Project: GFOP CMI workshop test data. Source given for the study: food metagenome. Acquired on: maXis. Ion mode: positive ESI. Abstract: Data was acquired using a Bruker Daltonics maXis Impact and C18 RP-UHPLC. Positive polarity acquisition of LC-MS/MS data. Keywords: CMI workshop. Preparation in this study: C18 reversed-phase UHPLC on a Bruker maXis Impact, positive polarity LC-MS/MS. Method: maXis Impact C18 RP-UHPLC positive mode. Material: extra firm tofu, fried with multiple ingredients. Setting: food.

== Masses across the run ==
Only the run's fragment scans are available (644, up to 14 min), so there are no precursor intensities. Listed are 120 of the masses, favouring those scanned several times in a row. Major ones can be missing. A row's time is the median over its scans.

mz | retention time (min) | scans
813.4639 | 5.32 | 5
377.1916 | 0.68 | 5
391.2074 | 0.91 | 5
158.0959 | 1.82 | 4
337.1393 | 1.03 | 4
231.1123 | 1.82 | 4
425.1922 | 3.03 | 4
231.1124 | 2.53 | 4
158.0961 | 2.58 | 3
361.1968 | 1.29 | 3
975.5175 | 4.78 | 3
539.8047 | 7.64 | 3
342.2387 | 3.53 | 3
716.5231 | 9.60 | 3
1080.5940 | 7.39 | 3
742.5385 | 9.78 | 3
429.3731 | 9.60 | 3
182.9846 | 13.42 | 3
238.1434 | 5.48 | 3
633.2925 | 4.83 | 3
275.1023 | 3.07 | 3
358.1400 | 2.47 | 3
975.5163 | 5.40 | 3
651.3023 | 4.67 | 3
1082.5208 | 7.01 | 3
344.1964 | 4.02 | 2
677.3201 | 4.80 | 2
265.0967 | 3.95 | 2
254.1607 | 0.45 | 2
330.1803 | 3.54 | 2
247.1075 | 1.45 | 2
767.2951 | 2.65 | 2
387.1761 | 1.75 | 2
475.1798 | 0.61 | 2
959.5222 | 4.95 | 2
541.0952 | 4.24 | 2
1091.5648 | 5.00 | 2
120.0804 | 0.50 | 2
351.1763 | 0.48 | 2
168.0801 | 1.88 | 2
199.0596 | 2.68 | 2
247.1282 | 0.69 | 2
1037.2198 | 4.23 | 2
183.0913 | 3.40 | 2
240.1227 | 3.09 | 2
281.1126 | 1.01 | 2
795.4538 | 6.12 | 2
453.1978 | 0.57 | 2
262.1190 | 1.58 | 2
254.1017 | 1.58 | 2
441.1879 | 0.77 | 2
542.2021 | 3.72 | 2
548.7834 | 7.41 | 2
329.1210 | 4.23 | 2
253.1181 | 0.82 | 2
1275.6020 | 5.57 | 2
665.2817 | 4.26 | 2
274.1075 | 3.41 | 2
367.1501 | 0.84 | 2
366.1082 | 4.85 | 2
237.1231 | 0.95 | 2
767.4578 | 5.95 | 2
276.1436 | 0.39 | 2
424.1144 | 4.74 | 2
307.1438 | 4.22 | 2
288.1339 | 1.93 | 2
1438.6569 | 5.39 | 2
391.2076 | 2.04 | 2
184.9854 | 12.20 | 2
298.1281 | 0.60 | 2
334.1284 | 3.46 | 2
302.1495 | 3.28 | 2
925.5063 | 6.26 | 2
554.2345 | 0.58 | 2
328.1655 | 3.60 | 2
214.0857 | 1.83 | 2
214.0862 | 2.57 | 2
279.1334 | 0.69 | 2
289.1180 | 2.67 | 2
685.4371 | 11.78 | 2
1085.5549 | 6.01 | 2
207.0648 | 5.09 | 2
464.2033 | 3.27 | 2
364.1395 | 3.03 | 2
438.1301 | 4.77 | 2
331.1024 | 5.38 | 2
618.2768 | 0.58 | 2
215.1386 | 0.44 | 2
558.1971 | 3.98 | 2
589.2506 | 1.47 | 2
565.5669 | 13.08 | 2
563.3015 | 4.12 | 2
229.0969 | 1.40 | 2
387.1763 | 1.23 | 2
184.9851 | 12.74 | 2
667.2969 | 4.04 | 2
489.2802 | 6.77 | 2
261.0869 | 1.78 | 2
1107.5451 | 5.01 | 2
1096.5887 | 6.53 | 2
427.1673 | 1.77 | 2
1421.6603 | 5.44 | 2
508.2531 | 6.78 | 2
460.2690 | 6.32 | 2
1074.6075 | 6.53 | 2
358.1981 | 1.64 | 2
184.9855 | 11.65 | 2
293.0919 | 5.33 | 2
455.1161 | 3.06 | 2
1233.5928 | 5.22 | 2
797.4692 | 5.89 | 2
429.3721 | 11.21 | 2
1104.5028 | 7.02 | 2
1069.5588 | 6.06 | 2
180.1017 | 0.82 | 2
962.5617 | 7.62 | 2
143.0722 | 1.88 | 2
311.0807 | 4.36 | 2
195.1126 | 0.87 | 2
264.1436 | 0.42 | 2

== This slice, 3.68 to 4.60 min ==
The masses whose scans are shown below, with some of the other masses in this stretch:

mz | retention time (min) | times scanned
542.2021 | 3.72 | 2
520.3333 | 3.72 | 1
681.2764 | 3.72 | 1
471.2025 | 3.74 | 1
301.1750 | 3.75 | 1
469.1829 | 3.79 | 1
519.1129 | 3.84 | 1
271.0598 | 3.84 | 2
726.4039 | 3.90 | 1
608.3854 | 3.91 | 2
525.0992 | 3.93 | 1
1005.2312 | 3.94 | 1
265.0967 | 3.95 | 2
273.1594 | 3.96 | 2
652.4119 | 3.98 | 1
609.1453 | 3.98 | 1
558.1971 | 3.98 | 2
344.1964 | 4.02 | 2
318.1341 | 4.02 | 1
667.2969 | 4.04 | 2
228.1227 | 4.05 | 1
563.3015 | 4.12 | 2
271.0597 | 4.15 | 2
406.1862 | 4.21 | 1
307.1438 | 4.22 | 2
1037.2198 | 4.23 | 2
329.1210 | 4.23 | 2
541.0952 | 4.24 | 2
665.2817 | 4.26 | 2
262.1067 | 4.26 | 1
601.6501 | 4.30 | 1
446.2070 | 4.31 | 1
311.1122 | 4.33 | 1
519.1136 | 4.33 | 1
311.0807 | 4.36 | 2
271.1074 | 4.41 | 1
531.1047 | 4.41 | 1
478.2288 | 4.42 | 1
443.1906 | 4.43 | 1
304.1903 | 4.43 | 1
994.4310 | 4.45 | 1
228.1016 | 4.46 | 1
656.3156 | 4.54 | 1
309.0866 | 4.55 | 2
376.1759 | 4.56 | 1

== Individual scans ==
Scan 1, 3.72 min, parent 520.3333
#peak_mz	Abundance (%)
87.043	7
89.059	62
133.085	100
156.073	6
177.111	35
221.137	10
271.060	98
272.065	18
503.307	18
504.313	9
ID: Likely undecaethylene glycol, OCCOCCOCCOCCOCCOCCOCCOCCOCCOCCOCCO (C22H46O12, [M+NH4]+).

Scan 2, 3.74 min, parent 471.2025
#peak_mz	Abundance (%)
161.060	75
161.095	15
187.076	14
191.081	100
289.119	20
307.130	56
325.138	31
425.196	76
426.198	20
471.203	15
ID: Best ion formula, uncertain: C26H31O8+.

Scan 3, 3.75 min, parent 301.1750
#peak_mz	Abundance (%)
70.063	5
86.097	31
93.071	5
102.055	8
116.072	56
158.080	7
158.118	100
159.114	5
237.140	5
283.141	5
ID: Best ion formula, uncertain: C14H25N2O5+. The call may need more than this one scan.
Fragment ions:
- 86.097: C5H12N+
- 93.071: C7H9+
- 102.055: C4H8NO2+
- 158.080: C7H12NO3+
- 158.118: C8H16NO2+

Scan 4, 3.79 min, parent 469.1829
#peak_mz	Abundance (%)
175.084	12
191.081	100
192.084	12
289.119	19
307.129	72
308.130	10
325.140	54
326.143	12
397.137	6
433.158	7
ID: Best ion formula, uncertain: C21H29N2O10+.
Fragment ions:
- 191.081: C10H11N2O2+
- 289.119: C15H17N2O4+
- 307.129: C15H19N2O5+
- 397.137: C21H21N2O6+
- 433.158: C21H25N2O8+ loss of 2 H2O

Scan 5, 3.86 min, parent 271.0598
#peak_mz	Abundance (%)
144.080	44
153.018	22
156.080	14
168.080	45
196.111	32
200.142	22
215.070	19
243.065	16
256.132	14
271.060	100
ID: Ion formula C15H11O5+; adduct and structure open. Some main peaks are unassigned, so the spectrum may be mixed.

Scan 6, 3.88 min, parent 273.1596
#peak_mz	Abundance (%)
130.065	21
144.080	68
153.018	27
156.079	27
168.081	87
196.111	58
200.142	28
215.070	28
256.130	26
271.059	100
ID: Best ion formula, uncertain: C16H21N2O2+. The call may need more than this one scan.

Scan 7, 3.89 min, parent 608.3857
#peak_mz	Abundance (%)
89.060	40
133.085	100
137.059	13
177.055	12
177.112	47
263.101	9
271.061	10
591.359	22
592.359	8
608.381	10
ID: Likely HO-PEG13-OH, OCCOCCOCCOCCOCCOCCOCCOCCOCCOCCOCCOCCOCCO (C26H54O14, [M+NH4]+).
Fragment ions:
- 89.060: C4H9O2+ (*CCOCCO)
- 133.085: C6H13O3+ (*CCOCCOCCO)
- 137.059: C8H9O2+
- 177.055: C10H9O3+
- 177.112: C8H17O4+ (*CCOCCOCCOCCO)
- 591.359: C26H55O14+ loss of NH3
- 608.381: precursor
Structure candidates for C26H54O14 [M+NH4]+, most likely first:
- HO-PEG13-OH, OCCOCCOCCOCCOCCOCCOCCOCCOCCOCCOCCOCCOCCO 0.79
- other 0.21

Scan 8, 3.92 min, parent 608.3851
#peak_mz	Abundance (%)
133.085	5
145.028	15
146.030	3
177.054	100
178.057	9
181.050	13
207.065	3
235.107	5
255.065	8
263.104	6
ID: Likely HO-PEG13-OH, OCCOCCOCCOCCOCCOCCOCCOCCOCCOCCOCCOCCOCCO (C26H54O14, [M+NH4]+). A better scan would help confirm this.
Fragment ions:
- 145.028: C9H5O2+
- 177.054: C10H9O3+
- 181.050: C9H9O4+
- 255.065: C15H11O4+
Structure candidates for C26H54O14 [M+NH4]+, most likely first:
- HO-PEG13-OH, OCCOCCOCCOCCOCCOCCOCCOCCOCCOCCOCCOCCOCCO 0.78
- other 0.22

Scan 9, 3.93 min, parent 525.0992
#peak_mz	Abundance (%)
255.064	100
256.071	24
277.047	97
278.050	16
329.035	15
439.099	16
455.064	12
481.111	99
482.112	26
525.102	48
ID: Likely Malonyldaidzin, O=C(O)CC(=O)OCC1OC(Oc2ccc3c(=O)c(-c4ccc(O)cc4)coc3c2)C(O)C(O)C1O or a close isomer (C24H22O12, [M+Na]+).
Fragment ions:
- 255.064: C15H11O4+
- 256.071: C13H13NaO4+•
- 277.047: C15H10NaO4+
- 439.099: C21H20NaO9+ loss of C3H2O3
- 481.111: C23H22NaO10+ loss of CO2
- 525.102: precursor
Structure candidates for C24H22O12 [M+Na]+, most likely first:
- Malonyldaidzin, O=C(O)CC(=O)OCC1OC(Oc2ccc3c(=O)c(-c4ccc(O)cc4)coc3c2)C(O)C(O)C1O 0.42
- O=C(O)CC(=O)OCC1OC(Oc2cc(O)c3c(=O)c(-c4ccccc4)coc3c2)C(O)C(O)C1O 0.07
- other 0.51

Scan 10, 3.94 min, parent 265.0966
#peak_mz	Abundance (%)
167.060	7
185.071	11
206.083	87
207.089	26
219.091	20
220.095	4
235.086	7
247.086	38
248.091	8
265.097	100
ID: Likely Perlolyrine, OCc1ccc(-c2nccc3c2[nH]c2ccccc23)o1 (C16H12N2O2, [M+H]+).
Fragment ions:
- 167.060: C11H7N2+ (*c1nccc2c1[nH]c1ccccc12)
- 185.071: C11H9N2O+ loss of C5H4O
- 206.083: C14H10N2+•
- 219.091: C15H11N2+ loss of CH2O2
- 235.086: C15H11N2O+ loss of CH2O
- 247.086: C16H11N2O+ loss of H2O
- 265.097: precursor
Structure candidates for C16H12N2O2 [M+H]+, most likely first:
- Perlolyrine, OCc1ccc(-c2nccc3c2[nH]c2ccccc23)o1 0.74
- other 0.26

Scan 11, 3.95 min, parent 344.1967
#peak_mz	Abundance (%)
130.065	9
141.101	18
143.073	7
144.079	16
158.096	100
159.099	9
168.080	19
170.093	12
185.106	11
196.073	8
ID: Tentative formulas, best first: C19H26N3O3+ 0.78. The first would be C19H25N3O3 as [M+H]+. Assuming C19H26N3O3+: peaks explained: 168.080 C12H10N+, 158.096 C11H12N+, 130.065 C9H8N+. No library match.

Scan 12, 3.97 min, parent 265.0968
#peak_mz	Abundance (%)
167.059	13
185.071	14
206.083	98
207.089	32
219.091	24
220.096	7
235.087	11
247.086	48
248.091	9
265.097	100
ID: Likely Perlolyrine, OCc1ccc(-c2nccc3c2[nH]c2ccccc23)o1 (C16H12N2O2, [M+H]+).
Fragment ions:
- 167.059: C11H7N2+ (*c1nccc2c1[nH]c1ccccc12)
- 185.071: C11H9N2O+ loss of C5H4O
- 206.083: C14H10N2+•
- 219.091: C15H11N2+ loss of CH2O2
- 247.086: C16H11N2O+ loss of H2O
- 265.097: precursor
Structure candidates for C16H12N2O2 [M+H]+, most likely first:
- Perlolyrine, OCc1ccc(-c2nccc3c2[nH]c2ccccc23)o1 0.74
- other 0.26

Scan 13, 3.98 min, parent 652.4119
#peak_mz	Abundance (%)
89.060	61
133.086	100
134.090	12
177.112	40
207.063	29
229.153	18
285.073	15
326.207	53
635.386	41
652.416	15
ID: Likely HO-PEG14-OH, OCCOCCOCCOCCOCCOCCOCCOCCOCCOCCOCCOCCOCCOCCO (C28H58O15, [M+NH4]+).
Fragment ions:
- 89.060: C4H9O2+ (*CCOCCO)
- 133.086: C6H13O3+ (*CCOCCOCCO)
- 177.112: C8H17O4+ (*CCOCCOCCOCCO)
- 326.207: C18H30O5+•
- 635.386: C28H59O15+ loss of NH3
- 652.416: precursor
Structure candidates for C28H58O15 [M+NH4]+, most likely first:
- HO-PEG14-OH, OCCOCCOCCOCCOCCOCCOCCOCCOCCOCCOCCOCCOCCOCCO 0.80
- other 0.20

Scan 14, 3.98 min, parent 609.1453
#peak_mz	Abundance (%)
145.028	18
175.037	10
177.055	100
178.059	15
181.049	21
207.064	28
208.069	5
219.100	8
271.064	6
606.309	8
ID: Best ion formula, uncertain: C27H29O16+.
Fragment ions:
- 145.028: C9H5O2+
- 177.055: C10H9O3+
- 181.049: C9H9O4+
- 207.064: C11H11O4+
- 219.100: C13H15O3+

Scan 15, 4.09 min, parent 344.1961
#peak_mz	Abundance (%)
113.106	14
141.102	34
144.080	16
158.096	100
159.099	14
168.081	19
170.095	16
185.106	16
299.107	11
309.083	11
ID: Fragments with one fitting formula: 170.095 C12H12N+, 158.096 C11H12N+, 141.102 C7H13N2O+. Tentative formulas, best first: C19H26N3O3+ 0.16. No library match.

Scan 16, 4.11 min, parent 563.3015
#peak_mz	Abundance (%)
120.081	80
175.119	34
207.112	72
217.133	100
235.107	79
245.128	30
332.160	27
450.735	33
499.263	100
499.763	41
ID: Fragments with one fitting formula: 120.081 C8H10N+. No formula scored well. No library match.

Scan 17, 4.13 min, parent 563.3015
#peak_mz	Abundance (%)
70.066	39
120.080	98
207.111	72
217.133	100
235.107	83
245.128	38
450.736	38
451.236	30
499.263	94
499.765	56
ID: Fragments with one fitting formula: 120.080 C8H10N+. No formula scored well. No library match.

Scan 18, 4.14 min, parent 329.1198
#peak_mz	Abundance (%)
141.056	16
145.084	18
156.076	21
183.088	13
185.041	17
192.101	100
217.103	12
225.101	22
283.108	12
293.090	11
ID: Fragments with one fitting formula: 156.076 C6H10N3O2+. No formula scored well. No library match.

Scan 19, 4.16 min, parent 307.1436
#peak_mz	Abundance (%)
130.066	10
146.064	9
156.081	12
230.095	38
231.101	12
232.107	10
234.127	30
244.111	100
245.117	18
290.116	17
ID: Precursor loses NH3 to 290.116. Tentative formulas, best first: C19H19N2O2+ 0.93. The first would be C19H18N2O2 as [M+H]+. Assuming C19H19N2O2+: assigned product ions: 290.116 C19H16NO2+, 244.111 C18H14N+, 234.127 C17H16N+, 230.095 C17H12N+, 156.081 C11H10N+, 130.066 C9H8N+. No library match.

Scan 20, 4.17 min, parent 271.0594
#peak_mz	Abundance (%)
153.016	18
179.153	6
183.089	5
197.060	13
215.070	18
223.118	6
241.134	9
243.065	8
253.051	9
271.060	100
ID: Ion formula C15H11O5+; adduct and structure open.

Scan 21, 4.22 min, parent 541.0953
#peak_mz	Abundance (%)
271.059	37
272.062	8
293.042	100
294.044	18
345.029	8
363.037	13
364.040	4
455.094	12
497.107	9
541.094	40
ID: Likely Malonylgenistin, O=C(O)CC(=O)OCC1OC(Oc2cc(O)c3c(=O)c(-c4ccc(O)cc4)coc3c2)C(O)C(O)C1O or a close isomer (C24H22O13, [M+Na]+).
Fragment ions:
- 271.059: C15H11O5+
- 293.042: C15H10NaO5+
- 455.094: C21H20NaO10+ loss of C3H2O3
- 541.094: precursor
Structure candidates for C24H22O13 [M+Na]+, most likely first:
- Malonylgenistin, O=C(O)CC(=O)OCC1OC(Oc2cc(O)c3c(=O)c(-c4ccc(O)cc4)coc3c2)C(O)C(O)C1O 0.23
- O=C(O)CC(=O)OCC1OC(Oc2cc(O)c3c(=O)cc(-c4ccc(O)cc4)oc3c2)C(O)C(O)C1O 0.16
- other 0.61

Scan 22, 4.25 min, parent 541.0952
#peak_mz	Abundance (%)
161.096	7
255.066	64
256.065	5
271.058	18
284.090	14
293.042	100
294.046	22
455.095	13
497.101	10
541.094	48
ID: Likely O=C(O)CC(=O)OCC1OC(Oc2cc(O)c3c(=O)cc(-c4ccc(O)cc4)oc3c2)C(O)C(O)C1O or a close isomer (C24H22O13, [M+Na]+).
Fragment ions:
- 161.096: C11H13O+
- 255.066: C15H11O4+
- 271.058: C15H11O5+
- 293.042: C15H10NaO5+
- 541.094: precursor
Structure candidates for C24H22O13 [M+Na]+, most likely first:
- O=C(O)CC(=O)OCC1OC(Oc2cc(O)c3c(=O)cc(-c4ccc(O)cc4)oc3c2)C(O)C(O)C1O 0.25
- Malonylgenistin, O=C(O)CC(=O)OCC1OC(Oc2cc(O)c3c(=O)c(-c4ccc(O)cc4)coc3c2)C(O)C(O)C1O 0.05
- other 0.70

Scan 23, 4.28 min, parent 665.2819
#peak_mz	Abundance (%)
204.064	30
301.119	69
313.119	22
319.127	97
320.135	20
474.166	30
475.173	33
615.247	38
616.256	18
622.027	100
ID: Best ion formula, uncertain: C34H41N4O10+.
Fragment ions:
- 204.064: C9H8N4O2+•
- 301.119: C16H17N2O4+
- 313.119: C20H15N3O+•
- 319.127: C16H19N2O5+
- 320.135: C16H20N2O5+•

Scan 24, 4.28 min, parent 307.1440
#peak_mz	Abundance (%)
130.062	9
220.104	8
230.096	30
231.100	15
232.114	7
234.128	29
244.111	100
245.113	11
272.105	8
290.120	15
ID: Tentative formulas, best first: C19H19N2O2+ 0.92. The first would be C19H18N2O2 as [M+H]+. Assuming C19H19N2O2+: assigned ions: 244.111 C18H14N+, 234.128 C17H16N+, 230.096 C17H12N+. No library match.

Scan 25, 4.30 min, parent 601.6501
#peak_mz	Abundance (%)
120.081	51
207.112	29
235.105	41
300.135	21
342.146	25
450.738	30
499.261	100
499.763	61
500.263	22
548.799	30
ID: Fragments with one fitting formula: 120.081 C8H10N+. No formula scored well. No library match.

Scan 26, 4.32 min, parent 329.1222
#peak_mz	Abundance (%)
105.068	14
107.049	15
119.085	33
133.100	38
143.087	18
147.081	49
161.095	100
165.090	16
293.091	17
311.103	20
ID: Fragments with one fitting formula: 119.085 C9H11+, 107.049 C7H7O+. No formula scored well. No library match.

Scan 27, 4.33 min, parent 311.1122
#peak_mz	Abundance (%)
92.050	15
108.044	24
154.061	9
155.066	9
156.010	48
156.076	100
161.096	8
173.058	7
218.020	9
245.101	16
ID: Fragments with one fitting formula: 156.076 C6H10N3O2+, 154.061 C6H8N3O2+, 108.044 C6H6NO+, 92.050 C6H6N+. No formula scored well. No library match.

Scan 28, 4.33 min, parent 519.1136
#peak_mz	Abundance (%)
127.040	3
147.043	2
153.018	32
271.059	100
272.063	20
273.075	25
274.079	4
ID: Likely O=C(O)CC(=O)OCC1OC(Oc2cc(O)c3c(=O)cc(-c4ccc(O)cc4)oc3c2)C(O)C(O)C1O or a close isomer (C24H22O13, [M+H]+).
Fragment ions:
- 153.018: C7H5O4+
- 271.059: C15H11O5+
- 273.075: C15H13O5+

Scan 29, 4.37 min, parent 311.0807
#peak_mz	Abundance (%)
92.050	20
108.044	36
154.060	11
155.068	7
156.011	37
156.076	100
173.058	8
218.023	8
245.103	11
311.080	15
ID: Likely Sulfadimethoxine, COc1cc(NS(=O)(=O)c2ccc(N)cc2)nc(OC)n1 (C12H14N4O4S, [M+H]+). Class: Benzene and substituted derivatives.
Fragment ions:
- 92.050: C6H6N+ (*c1ccc(N)cc1)
- 108.044: C6H6NO+
- 154.060: C6H8N3O2+ (*Nc1cc(OC)nc(OC)n1)
- 156.011: C6H6NO2S+ (*S(=O)(=O)c1ccc(N)cc1)
- 156.076: C6H10N3O2+ (*Nc1cc(OC)nc(OC)n1)
- 218.023: C6H8N3O4S+ (*S(=O)(=O)Nc1cc(OC)nc(OC)n1)
- 245.103: C12H13N4O2+ loss of H2O2S
- 311.080: precursor
Structure candidates for C12H14N4O4S [M+H]+, most likely first:
- Sulfadimethoxine, COc1cc(NS(=O)(=O)c2ccc(N)cc2)nc(OC)n1 0.79
- sulphamoprine, COc1cc(OC)nc(NS(=O)(=O)c2ccc(N)cc2)n1 0.09
- Sulfadoxine, COc1ncnc(NS(=O)(=O)c2ccc(N)cc2)c1OC 0.05
- other 0.07

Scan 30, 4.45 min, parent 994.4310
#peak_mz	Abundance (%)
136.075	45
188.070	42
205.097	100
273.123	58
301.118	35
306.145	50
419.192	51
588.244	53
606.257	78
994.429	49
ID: No formula scored well. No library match.

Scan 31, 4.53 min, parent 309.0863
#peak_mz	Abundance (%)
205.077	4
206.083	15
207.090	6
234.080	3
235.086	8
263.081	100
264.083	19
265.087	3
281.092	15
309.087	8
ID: Likely Flazin, O=C(O)c1cc2c([nH]c3ccccc32)c(-c2ccc(CO)o2)n1 (C17H12N2O4, [M+H]+).
Fragment ions:
- 206.083: C14H10N2+•
- 235.086: C15H11N2O+ loss of C2H2O3
- 263.081: C16H11N2O2+ loss of CH2O2
- 281.092: C16H13N2O3+ loss of CO
- 309.087: precursor
Structure candidates for C17H12N2O4 [M+H]+, most likely first:
- Flazin, O=C(O)c1cc2c([nH]c3ccccc32)c(-c2ccc(CO)o2)n1 0.81
- other 0.19

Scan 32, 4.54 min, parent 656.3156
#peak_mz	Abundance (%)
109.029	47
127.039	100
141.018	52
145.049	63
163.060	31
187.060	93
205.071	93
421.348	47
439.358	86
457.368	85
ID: Fragments with one fitting formula: 127.039 C6H7O3+. No formula scored well. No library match.

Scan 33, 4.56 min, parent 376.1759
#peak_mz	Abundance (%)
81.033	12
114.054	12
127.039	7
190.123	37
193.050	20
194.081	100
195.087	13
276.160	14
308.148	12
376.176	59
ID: Fragments with one fitting formula: 127.039 C6H7O3+, 81.033 C5H5O+. No formula scored well. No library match.

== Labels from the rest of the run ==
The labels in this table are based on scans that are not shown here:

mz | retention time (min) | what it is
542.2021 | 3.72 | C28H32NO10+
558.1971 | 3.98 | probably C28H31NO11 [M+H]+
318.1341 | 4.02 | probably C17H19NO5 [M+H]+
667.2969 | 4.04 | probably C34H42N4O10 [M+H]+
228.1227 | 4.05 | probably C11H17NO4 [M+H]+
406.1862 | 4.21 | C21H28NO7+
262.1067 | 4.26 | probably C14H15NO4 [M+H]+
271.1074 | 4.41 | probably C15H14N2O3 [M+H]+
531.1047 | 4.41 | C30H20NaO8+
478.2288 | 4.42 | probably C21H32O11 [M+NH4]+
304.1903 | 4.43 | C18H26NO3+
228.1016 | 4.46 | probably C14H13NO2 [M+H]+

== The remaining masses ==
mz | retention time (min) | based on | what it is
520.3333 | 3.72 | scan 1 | likely undecaethylene glycol, C22H46O12 [M+NH4]+, usually a lab contaminant
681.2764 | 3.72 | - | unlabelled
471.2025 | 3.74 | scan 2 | tentatively C26H31O8+
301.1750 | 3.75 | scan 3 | tentatively C14H25N2O5+
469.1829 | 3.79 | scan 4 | tentatively C21H29N2O10+
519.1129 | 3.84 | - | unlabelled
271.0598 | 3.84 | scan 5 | probably C15H11O5+ (the spectrum may be mixed)
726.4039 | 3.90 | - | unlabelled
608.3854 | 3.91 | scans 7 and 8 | likely HO-PEG13-OH, C26H54O14 [M+NH4]+, usually a lab contaminant
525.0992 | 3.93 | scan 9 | likely Malonyldaidzin or an isomer, C24H22O12 [M+Na]+
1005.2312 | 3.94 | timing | probably [2M+H]+ of the molecule that gives 525.0992 (likely Malonyldaidzin or an isomer)
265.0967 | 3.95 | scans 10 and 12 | likely Perlolyrine, C16H12N2O2 [M+H]+
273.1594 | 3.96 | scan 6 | tentatively C16H21N2O2+
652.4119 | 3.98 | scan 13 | likely HO-PEG14-OH, C28H58O15 [M+NH4]+, usually a lab contaminant
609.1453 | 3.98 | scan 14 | tentatively C27H29O16+
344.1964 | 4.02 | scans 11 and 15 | unlabelled
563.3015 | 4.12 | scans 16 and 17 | unlabelled
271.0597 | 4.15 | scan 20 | probably C15H11O5+
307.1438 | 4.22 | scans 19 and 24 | unlabelled
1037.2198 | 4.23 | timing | probably [2M+H]+ of the molecule that gives 541.0952 (likely Malonylgenistin or an isomer)
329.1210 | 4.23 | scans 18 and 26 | unlabelled
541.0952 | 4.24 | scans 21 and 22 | likely Malonylgenistin or an isomer, C24H22O13 [M+Na]+
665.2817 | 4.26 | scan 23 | tentatively C34H41N4O10+
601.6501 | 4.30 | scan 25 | unlabelled
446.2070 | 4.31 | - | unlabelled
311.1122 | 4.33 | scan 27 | unlabelled
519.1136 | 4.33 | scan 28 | likely O=C(O)CC(=O)OCC1OC(Oc2cc(O)c3c(=O)cc(-c4ccc(O)cc4)oc3c2)C(O)C(O)C1O or an isomer, C24H22O13 [M+H]+
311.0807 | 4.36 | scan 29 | likely Sulfadimethoxine, C12H14N4O4S [M+H]+, often an added standard
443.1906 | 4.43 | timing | probably [M+H-H2O]+ of the molecule that gives 478.2288 (C21H32O11)
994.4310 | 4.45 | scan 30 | unlabelled
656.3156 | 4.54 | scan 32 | unlabelled
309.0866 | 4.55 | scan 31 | likely Flazin, C17H12N2O4 [M+H]+
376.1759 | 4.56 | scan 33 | unlabelled

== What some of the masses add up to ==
- At 3.93 min, 2 masses probably come from one molecule, likely Malonyldaidzin or an isomer (C24H22O12): 525.0992 [M+Na]+ and 1005.2312 [2M+H]+.
- At 4.24 min, 2 masses probably come from one molecule, likely Malonylgenistin or an isomer (C24H22O13): 541.0952 [M+Na]+ and 1037.2198 [2M+H]+.
- At 4.42 min, 2 masses probably come from one molecule, C21H32O11: 478.2288 [M+NH4]+ and 443.1906 [M+H-H2O]+.